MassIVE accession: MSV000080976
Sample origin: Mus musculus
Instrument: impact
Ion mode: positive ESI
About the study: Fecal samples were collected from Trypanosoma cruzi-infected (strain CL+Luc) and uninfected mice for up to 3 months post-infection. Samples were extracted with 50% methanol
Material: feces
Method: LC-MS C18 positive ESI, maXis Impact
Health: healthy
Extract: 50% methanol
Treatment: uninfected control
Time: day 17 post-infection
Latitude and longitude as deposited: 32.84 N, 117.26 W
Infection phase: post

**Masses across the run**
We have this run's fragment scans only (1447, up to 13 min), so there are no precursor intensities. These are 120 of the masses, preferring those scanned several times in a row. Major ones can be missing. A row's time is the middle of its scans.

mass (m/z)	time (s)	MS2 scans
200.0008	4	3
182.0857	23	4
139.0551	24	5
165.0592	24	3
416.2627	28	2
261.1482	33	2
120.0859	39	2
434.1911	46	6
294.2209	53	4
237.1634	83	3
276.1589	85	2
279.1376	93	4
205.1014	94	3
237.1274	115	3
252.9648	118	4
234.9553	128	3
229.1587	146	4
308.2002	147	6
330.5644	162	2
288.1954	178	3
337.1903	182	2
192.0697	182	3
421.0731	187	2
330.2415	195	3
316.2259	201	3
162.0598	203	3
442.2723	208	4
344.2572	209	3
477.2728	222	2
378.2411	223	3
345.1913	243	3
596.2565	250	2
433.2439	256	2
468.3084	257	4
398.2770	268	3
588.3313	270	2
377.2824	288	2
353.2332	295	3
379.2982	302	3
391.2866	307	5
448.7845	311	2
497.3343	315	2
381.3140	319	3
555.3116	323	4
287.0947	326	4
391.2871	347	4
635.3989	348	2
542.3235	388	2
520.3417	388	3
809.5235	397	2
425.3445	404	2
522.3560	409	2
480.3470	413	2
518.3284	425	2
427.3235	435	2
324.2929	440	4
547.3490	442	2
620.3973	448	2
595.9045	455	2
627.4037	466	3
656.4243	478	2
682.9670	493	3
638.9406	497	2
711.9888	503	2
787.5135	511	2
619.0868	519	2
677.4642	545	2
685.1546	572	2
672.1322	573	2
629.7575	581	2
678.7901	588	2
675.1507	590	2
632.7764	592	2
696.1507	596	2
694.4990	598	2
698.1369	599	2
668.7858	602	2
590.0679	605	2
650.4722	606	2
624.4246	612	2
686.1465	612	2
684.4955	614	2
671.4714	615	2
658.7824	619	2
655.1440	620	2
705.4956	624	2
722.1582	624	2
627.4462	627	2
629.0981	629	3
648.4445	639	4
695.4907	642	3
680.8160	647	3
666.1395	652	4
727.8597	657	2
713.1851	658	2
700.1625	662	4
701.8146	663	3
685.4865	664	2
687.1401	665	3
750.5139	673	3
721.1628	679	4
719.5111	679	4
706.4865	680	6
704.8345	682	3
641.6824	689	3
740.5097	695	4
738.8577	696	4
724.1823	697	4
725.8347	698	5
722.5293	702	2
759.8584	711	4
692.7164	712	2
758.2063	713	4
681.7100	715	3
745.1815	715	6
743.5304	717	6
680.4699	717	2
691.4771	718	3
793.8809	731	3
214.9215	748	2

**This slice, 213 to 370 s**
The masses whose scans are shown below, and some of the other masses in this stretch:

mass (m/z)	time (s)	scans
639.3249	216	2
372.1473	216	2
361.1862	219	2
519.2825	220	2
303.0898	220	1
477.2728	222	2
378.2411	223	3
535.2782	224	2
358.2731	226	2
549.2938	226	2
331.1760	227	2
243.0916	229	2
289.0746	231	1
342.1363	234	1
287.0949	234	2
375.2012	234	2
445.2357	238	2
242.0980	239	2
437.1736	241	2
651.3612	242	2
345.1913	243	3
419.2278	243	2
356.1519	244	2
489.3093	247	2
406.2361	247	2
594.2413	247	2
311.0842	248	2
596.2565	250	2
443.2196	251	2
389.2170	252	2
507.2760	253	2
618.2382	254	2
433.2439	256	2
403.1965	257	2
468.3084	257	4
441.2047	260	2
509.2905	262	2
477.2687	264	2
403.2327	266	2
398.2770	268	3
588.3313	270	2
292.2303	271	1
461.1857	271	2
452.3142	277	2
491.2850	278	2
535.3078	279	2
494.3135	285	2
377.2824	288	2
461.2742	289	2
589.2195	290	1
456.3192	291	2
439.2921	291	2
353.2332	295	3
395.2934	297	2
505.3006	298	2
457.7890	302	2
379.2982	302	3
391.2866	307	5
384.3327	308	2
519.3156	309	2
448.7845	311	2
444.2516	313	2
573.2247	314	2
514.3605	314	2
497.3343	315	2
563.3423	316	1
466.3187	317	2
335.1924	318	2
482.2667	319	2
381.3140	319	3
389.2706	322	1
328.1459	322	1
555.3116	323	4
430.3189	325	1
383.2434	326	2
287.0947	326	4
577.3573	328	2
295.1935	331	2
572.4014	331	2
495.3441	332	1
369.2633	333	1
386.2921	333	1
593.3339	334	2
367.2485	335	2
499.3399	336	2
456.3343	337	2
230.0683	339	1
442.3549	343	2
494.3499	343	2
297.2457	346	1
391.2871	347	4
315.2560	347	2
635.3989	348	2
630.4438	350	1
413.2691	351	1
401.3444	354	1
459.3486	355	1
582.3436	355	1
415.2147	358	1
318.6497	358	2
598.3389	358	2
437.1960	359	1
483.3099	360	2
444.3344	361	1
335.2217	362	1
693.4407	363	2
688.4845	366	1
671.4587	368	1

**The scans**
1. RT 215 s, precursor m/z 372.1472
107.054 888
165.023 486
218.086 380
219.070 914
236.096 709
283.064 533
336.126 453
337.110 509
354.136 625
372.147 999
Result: Mass differences fit H2O to 354.136, H2O + NH3 to 337.110, 2 H2O to 336.126. Candidate ion formulas, none certain: C17H26NO6S+, score 0.49.

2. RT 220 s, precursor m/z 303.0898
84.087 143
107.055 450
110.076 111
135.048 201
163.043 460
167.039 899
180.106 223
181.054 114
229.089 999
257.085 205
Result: Ion C16H15O6+, likely [M+H]+ of C16H14O6; structure open. Some main peaks are unassigned, so the spectrum may be mixed.

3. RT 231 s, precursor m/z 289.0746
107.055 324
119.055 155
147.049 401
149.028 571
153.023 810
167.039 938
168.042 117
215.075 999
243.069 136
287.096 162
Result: Mass differences fit CH2O2 to 243.069, C2H2O3 to 215.075. Candidate ion formulas, none certain: C12H17O6S+, score 0.27.

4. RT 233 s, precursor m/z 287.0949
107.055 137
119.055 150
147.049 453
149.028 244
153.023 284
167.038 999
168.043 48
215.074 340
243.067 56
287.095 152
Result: Candidate ion formulas, none certain: C13H19O5S+, score 0.13.

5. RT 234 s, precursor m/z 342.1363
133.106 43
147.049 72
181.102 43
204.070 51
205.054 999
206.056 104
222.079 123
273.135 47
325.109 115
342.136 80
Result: Likely O=C1CC(c2ccc(O)cc2)Oc2cc(O)c(C3CCCN3)c(O)c21 (C19H19NO5, [M+H]+). Confidence 0.75.
Peak formulas, by exact mass: 181.102: C14H13+; 222.079: C11H12NO4+; 325.109: C19H17O5+ loss of NH3; 342.136: C19H20NO5+ (precursor)
Chance of each structure for C19H19NO5 [M+H]+: 0.75 O=C1CC(c2ccc(O)cc2)Oc2cc(O)c(C3CCCN3)c(O)c21; 0.25 something else

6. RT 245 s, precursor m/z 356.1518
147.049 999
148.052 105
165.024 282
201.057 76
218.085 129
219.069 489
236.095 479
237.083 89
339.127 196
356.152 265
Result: Ion C20H22NO5+, likely [M+H]+ of C20H21NO5; structure open.

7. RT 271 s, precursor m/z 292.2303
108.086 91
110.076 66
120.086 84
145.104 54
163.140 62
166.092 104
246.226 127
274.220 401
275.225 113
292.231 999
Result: Best ion formula, uncertain: C18H30NO2+.

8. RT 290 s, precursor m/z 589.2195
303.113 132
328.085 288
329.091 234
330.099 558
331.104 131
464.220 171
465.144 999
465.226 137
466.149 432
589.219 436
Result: Candidate ion formulas, none certain: C32H33N2O9+, score 0.17.

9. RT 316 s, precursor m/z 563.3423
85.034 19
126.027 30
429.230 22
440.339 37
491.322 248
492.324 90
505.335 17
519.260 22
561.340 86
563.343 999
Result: Best ion formula, uncertain: C27H51N2O8S+. A better scan would help confirm this. Confidence 0.52.
Peak formulas, by exact mass: 440.339: C25H46NO5+; 491.322: C24H47N2O6S+ loss of C3H4O2; 505.335: C25H49N2O6S+ loss of C2H2O2; 563.343: C27H51N2O8S+ (precursor)

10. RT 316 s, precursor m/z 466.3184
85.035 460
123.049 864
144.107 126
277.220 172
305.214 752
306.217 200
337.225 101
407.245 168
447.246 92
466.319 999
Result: Ion C26H44NO6+, likely [M+H]+ of C26H43NO6; structure open.

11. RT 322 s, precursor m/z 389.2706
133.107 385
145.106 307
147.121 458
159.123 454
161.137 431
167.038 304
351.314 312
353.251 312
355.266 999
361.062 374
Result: Ion formula C24H37O4+; adduct and structure open. A better scan would help confirm this. Some main peaks are unassigned, so the spectrum may be mixed.

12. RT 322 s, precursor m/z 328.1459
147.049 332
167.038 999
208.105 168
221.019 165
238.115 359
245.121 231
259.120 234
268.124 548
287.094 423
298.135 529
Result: Mass differences fit CH2O to 298.135, C2H4O2 to 268.124.

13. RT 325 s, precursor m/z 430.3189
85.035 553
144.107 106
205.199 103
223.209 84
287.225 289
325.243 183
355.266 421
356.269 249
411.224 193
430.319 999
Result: Best ion formula, uncertain: C23H44NO6+.

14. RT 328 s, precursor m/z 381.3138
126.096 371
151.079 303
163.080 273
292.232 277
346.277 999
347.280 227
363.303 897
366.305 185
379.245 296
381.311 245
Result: Best ion formula, uncertain: C22H41N2O3+. A better scan would help confirm this.

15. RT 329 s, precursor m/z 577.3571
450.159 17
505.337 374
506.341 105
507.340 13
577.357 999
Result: Ion C27H54NaO11+, likely [M+Na]+ of C27H54O11; structure open. Another ion of the same compound would help confirm this. Confidence 0.87.

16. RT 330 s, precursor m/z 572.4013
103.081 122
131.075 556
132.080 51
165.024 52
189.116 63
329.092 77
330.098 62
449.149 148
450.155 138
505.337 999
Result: Appears at about the same time as scan 15, and together they fit one molecule, C27H54O11, as [M+Na]+ there and [M+NH4]+ here. That would make the ion C27H58NO11+.
Peak formulas, by exact mass: 505.337: C26H49O9+

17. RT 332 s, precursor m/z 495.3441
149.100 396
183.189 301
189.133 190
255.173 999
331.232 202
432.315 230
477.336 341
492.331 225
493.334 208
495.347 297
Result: Best ion formula, uncertain: C27H47N2O6+. A better scan would help confirm this. Some main peaks are unassigned, so the spectrum may be mixed.

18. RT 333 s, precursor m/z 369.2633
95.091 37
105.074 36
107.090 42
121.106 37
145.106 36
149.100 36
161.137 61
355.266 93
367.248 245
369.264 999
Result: Best ion formula, uncertain: C21H37O5+. A better scan would help confirm this.

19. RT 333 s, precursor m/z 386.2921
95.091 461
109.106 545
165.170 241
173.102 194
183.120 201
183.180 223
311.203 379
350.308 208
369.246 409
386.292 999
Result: Ion formula C21H40NO5+; adduct and structure open. A better scan would help confirm this. Some main peaks are unassigned, so the spectrum may be mixed.

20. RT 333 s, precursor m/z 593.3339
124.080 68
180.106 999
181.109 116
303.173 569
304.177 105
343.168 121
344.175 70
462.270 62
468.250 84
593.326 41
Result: Ion formula C33H45N4O6+; adduct and structure open.

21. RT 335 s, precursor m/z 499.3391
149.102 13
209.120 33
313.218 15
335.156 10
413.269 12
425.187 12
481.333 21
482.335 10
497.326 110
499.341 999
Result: Best ion formula, uncertain: C29H48NaO5+. A better scan would help confirm this.

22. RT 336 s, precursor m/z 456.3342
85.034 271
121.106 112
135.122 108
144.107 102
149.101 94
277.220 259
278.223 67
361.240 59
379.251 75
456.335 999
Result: Best ion formula, uncertain: C25H46NO6+.

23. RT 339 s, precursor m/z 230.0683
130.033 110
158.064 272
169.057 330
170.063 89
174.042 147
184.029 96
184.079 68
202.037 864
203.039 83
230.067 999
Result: Mass differences fit C2H4 to 202.037. Candidate ion formulas, none certain: C10H16NOS2+, score 0.57. If right, neutral C10H15NOS2, [M+H]+. Under C10H16NOS2+: fragment formulas: 202.037 C8H12NOS2+, 184.079 C9H14NOS+, 174.042 C7H12NS2+, 170.063 C8H12NOS+, 158.064 C7H12NOS+, 130.033 C5H8NOS+.

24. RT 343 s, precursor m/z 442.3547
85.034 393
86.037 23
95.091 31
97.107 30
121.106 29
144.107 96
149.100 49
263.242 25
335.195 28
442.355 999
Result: Best ion formula, uncertain: C25H48NO5+.

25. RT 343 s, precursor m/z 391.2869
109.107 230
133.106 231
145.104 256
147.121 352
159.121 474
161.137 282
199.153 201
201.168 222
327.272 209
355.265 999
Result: Ion formula C24H39O4+; adduct and structure open. A better scan would help confirm this. Some main peaks are unassigned, so the spectrum may be mixed.

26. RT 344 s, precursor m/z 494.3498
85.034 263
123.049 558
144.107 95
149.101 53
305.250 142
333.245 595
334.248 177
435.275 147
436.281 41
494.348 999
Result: Best ion formula, uncertain: C28H48NO6+.

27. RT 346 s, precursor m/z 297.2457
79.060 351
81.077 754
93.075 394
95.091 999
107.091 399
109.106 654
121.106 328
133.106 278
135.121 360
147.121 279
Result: Best ion formula, uncertain: C18H33O3+. Some main peaks are unassigned, so the spectrum may be mixed.

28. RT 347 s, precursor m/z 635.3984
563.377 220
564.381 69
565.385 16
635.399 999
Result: Ion C30H60NaO12+, likely [M+Na]+ of C30H60O12; structure open. Another ion of the same compound would help confirm this. Confidence 0.77.

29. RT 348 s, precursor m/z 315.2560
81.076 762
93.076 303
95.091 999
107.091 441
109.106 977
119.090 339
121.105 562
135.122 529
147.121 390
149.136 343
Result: Ion C18H35O4+, likely [M+H]+ of C18H34O4; structure open. Some main peaks are unassigned, so the spectrum may be mixed.

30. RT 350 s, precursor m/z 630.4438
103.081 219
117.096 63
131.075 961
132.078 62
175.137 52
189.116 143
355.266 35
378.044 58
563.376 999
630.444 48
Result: Comes out with scan 28, and the two masses fit one molecule, C30H60O12, as [M+Na]+ there and [M+NH4]+ here. That would make the ion C30H64NO12+.

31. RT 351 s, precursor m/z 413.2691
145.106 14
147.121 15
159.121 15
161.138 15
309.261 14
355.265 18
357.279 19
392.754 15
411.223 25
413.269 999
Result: Ion formula C24H38NaO4+; adduct and structure open. A better scan would help confirm this.

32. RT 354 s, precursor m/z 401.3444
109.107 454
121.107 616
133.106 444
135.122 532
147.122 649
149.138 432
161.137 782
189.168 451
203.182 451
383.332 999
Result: Ion formula C27H45O2+; adduct and structure open. Some main peaks are unassigned, so the spectrum may be mixed.

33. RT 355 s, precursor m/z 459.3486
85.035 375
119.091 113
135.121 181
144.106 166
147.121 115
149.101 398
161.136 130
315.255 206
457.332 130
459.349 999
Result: Best ion formula, uncertain: C29H47O4+. A better scan would help confirm this.

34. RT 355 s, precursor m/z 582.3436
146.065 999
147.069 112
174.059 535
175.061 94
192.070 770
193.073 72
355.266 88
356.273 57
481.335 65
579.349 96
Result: Ion formula C34H48NO7+; adduct and structure open. A better scan would help confirm this.

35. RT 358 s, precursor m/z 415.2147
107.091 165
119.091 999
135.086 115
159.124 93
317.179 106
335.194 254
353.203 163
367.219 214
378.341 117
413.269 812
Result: Best ion formula, uncertain: C24H31O6+. Some main peaks are unassigned, so the spectrum may be mixed.

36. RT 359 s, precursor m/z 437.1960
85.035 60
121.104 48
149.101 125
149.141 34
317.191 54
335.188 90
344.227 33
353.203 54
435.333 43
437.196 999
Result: Ion formula C24H30NaO6+; adduct and structure open. Another ion of the same compound would help confirm this.

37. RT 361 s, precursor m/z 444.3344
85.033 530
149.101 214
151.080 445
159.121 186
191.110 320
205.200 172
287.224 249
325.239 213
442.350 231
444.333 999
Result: Best ion formula, uncertain: C24H46NO6+. Some main peaks are unassigned, so the spectrum may be mixed.

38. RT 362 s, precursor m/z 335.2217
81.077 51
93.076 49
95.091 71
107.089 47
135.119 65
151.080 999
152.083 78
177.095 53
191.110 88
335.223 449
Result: Best ion formula, uncertain: C18H32NaO4+. The call may need more than this one scan. Some main peaks are unassigned, so the spectrum may be mixed.

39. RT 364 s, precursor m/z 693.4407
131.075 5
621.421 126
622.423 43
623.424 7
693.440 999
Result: Ion C33H66NaO13+, likely [M+Na]+ of C33H66O13; structure open. Another ion of the same compound would help confirm this. Confidence 0.86.

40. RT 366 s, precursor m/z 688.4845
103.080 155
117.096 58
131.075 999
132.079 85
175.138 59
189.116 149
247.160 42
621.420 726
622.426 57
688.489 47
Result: Appears at about the same time as scan 39, and the two masses fit one molecule, C33H66O13, as [M+Na]+ there and [M+NH4]+ here. That would make the ion C33H70NO13+.

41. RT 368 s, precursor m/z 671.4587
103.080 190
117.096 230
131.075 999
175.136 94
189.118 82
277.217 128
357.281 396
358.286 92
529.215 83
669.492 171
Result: Elutes with scan 39, and the two masses fit one molecule, C33H66O13, as [M+Na]+ there and [M+H]+ here. That would make the ion C33H67O13+.

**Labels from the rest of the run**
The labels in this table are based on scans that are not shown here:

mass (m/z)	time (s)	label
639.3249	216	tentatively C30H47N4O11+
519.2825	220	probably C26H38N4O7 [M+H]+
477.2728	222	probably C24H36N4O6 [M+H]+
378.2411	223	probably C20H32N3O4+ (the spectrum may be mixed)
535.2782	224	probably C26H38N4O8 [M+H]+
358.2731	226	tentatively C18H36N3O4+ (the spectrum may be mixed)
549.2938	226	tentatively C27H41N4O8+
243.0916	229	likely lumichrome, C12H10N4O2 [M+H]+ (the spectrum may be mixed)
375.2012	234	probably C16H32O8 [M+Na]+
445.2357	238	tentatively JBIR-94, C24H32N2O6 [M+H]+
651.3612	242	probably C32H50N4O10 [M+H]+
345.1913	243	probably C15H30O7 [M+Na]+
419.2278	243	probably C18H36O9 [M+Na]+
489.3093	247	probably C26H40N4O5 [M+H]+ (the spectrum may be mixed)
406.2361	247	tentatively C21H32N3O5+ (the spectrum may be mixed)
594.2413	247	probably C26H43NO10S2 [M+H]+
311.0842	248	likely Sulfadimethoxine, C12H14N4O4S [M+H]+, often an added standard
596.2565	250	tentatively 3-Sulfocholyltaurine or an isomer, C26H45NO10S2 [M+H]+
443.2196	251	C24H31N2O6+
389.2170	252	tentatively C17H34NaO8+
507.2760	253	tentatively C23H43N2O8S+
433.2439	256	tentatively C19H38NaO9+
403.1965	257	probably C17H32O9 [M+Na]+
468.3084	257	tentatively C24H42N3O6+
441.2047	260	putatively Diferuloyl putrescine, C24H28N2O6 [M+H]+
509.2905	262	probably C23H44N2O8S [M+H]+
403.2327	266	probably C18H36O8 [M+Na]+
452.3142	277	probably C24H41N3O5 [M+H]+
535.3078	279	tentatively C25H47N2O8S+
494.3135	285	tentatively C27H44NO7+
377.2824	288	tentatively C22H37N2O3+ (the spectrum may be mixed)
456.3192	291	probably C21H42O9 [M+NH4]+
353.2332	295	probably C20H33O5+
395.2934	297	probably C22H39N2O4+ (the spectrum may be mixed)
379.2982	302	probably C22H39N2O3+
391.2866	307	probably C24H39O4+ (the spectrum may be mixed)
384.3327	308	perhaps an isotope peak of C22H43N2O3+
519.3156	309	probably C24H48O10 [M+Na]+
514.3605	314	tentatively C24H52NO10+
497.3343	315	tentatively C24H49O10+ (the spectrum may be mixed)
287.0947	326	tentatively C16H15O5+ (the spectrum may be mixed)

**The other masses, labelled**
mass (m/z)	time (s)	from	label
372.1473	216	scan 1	unassigned
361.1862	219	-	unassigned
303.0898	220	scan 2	probably C16H14O6 [M+H]+ (the spectrum may be mixed)
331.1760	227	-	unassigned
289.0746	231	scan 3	unassigned
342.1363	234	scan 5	likely O=C1CC(c2ccc(O)cc2)Oc2cc(O)c(C3CCCN3)c(O)c21, C19H19NO5 [M+H]+
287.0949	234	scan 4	unassigned
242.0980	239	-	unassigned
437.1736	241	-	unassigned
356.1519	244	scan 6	probably C20H21NO5 [M+H]+
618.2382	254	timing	probably [M+Na]+ of the molecule that gives 596.2565 (tentatively 3-Sulfocholyltaurine or an isomer)
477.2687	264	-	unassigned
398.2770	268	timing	probably [M+NH4]+ of the molecule that gives 403.2327 (C18H36O8)
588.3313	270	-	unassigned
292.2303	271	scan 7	tentatively C18H30NO2+
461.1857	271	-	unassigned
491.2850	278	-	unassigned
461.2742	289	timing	probably [M+Na]+ of the molecule that gives 456.3192 (C21H42O9)
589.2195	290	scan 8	unassigned
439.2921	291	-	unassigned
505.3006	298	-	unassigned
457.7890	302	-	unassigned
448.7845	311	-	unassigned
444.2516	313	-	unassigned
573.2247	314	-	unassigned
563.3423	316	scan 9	tentatively C27H51N2O8S+
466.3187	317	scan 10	probably C26H43NO6 [M+H]+
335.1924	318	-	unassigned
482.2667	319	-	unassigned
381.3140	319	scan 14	tentatively C22H41N2O3+
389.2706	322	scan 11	probably C24H37O4+ (the spectrum may be mixed)
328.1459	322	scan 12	unassigned
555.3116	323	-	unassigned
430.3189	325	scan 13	tentatively C23H44NO6+
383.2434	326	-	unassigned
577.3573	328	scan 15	probably C27H54O11 [M+Na]+
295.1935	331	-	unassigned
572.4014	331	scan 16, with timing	probably [M+NH4]+ of the molecule that gives 577.3573 (C27H54O11)
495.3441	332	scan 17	tentatively C27H47N2O6+ (the spectrum may be mixed)
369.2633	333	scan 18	tentatively C21H37O5+
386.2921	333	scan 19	probably C21H40NO5+ (the spectrum may be mixed)
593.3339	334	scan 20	probably C33H45N4O6+
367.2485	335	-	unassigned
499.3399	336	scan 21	tentatively C29H48NaO5+
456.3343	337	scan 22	tentatively C25H46NO6+
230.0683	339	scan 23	unassigned
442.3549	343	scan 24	tentatively C25H48NO5+
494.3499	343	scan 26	tentatively C28H48NO6+
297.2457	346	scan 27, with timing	probably [M+H-H2O]+ of the molecule that gives 315.2560 (C18H34O4)
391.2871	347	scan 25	probably C24H39O4+ (the spectrum may be mixed)
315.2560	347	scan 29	probably C18H34O4 [M+H]+ (the spectrum may be mixed)
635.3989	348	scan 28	probably C30H60O12 [M+Na]+
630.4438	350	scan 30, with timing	probably [M+NH4]+ of the molecule that gives 635.3989 (C30H60O12)
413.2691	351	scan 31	probably C24H38NaO4+
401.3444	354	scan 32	probably C27H45O2+ (the spectrum may be mixed)
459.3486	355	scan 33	tentatively C29H47O4+
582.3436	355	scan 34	probably C34H48NO7+
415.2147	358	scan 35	tentatively C24H31O6+ (the spectrum may be mixed)
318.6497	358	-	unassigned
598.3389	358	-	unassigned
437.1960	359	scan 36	probably C24H30NaO6+
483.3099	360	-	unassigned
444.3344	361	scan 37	tentatively C24H46NO6+ (the spectrum may be mixed)
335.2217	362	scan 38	tentatively C18H32NaO4+ (the spectrum may be mixed)
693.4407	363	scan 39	probably C33H66O13 [M+Na]+
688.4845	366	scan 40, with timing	probably [M+NH4]+ of the molecule that gives 693.4407 (C33H66O13)
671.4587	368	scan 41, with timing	probably [M+H]+ of the molecule that gives 693.4407 (C33H66O13)

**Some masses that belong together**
- At 250 s, 2 masses probably come from one molecule, tentatively 3-Sulfocholyltaurine or an isomer (C26H45NO10S2): 596.2565 [M+H]+ and 618.2382 [M+Na]+.
- At 266 s, 2 masses probably come from one molecule, C18H36O8: 403.2327 [M+Na]+ and 398.2770 [M+NH4]+.
- At 291 s, 2 masses probably come from one molecule, C21H42O9: 456.3192 [M+NH4]+ and 461.2742 [M+Na]+.
- At 328 s, 2 masses probably come from one molecule, C27H54O11: 577.3573 [M+Na]+ and 572.4014 [M+NH4]+.
- At 347 s, 2 masses probably come from one molecule, C18H34O4: 315.2560 [M+H]+ and 297.2457 [M+H-H2O]+.
- At 348 s, 2 masses probably come from one molecule, C30H60O12: 635.3989 [M+Na]+ and 630.4438 [M+NH4]+.
- At 363 s, 3 masses probably come from one molecule, C33H66O13: 693.4407 [M+Na]+, 671.4587 [M+H]+ and 688.4845 [M+NH4]+.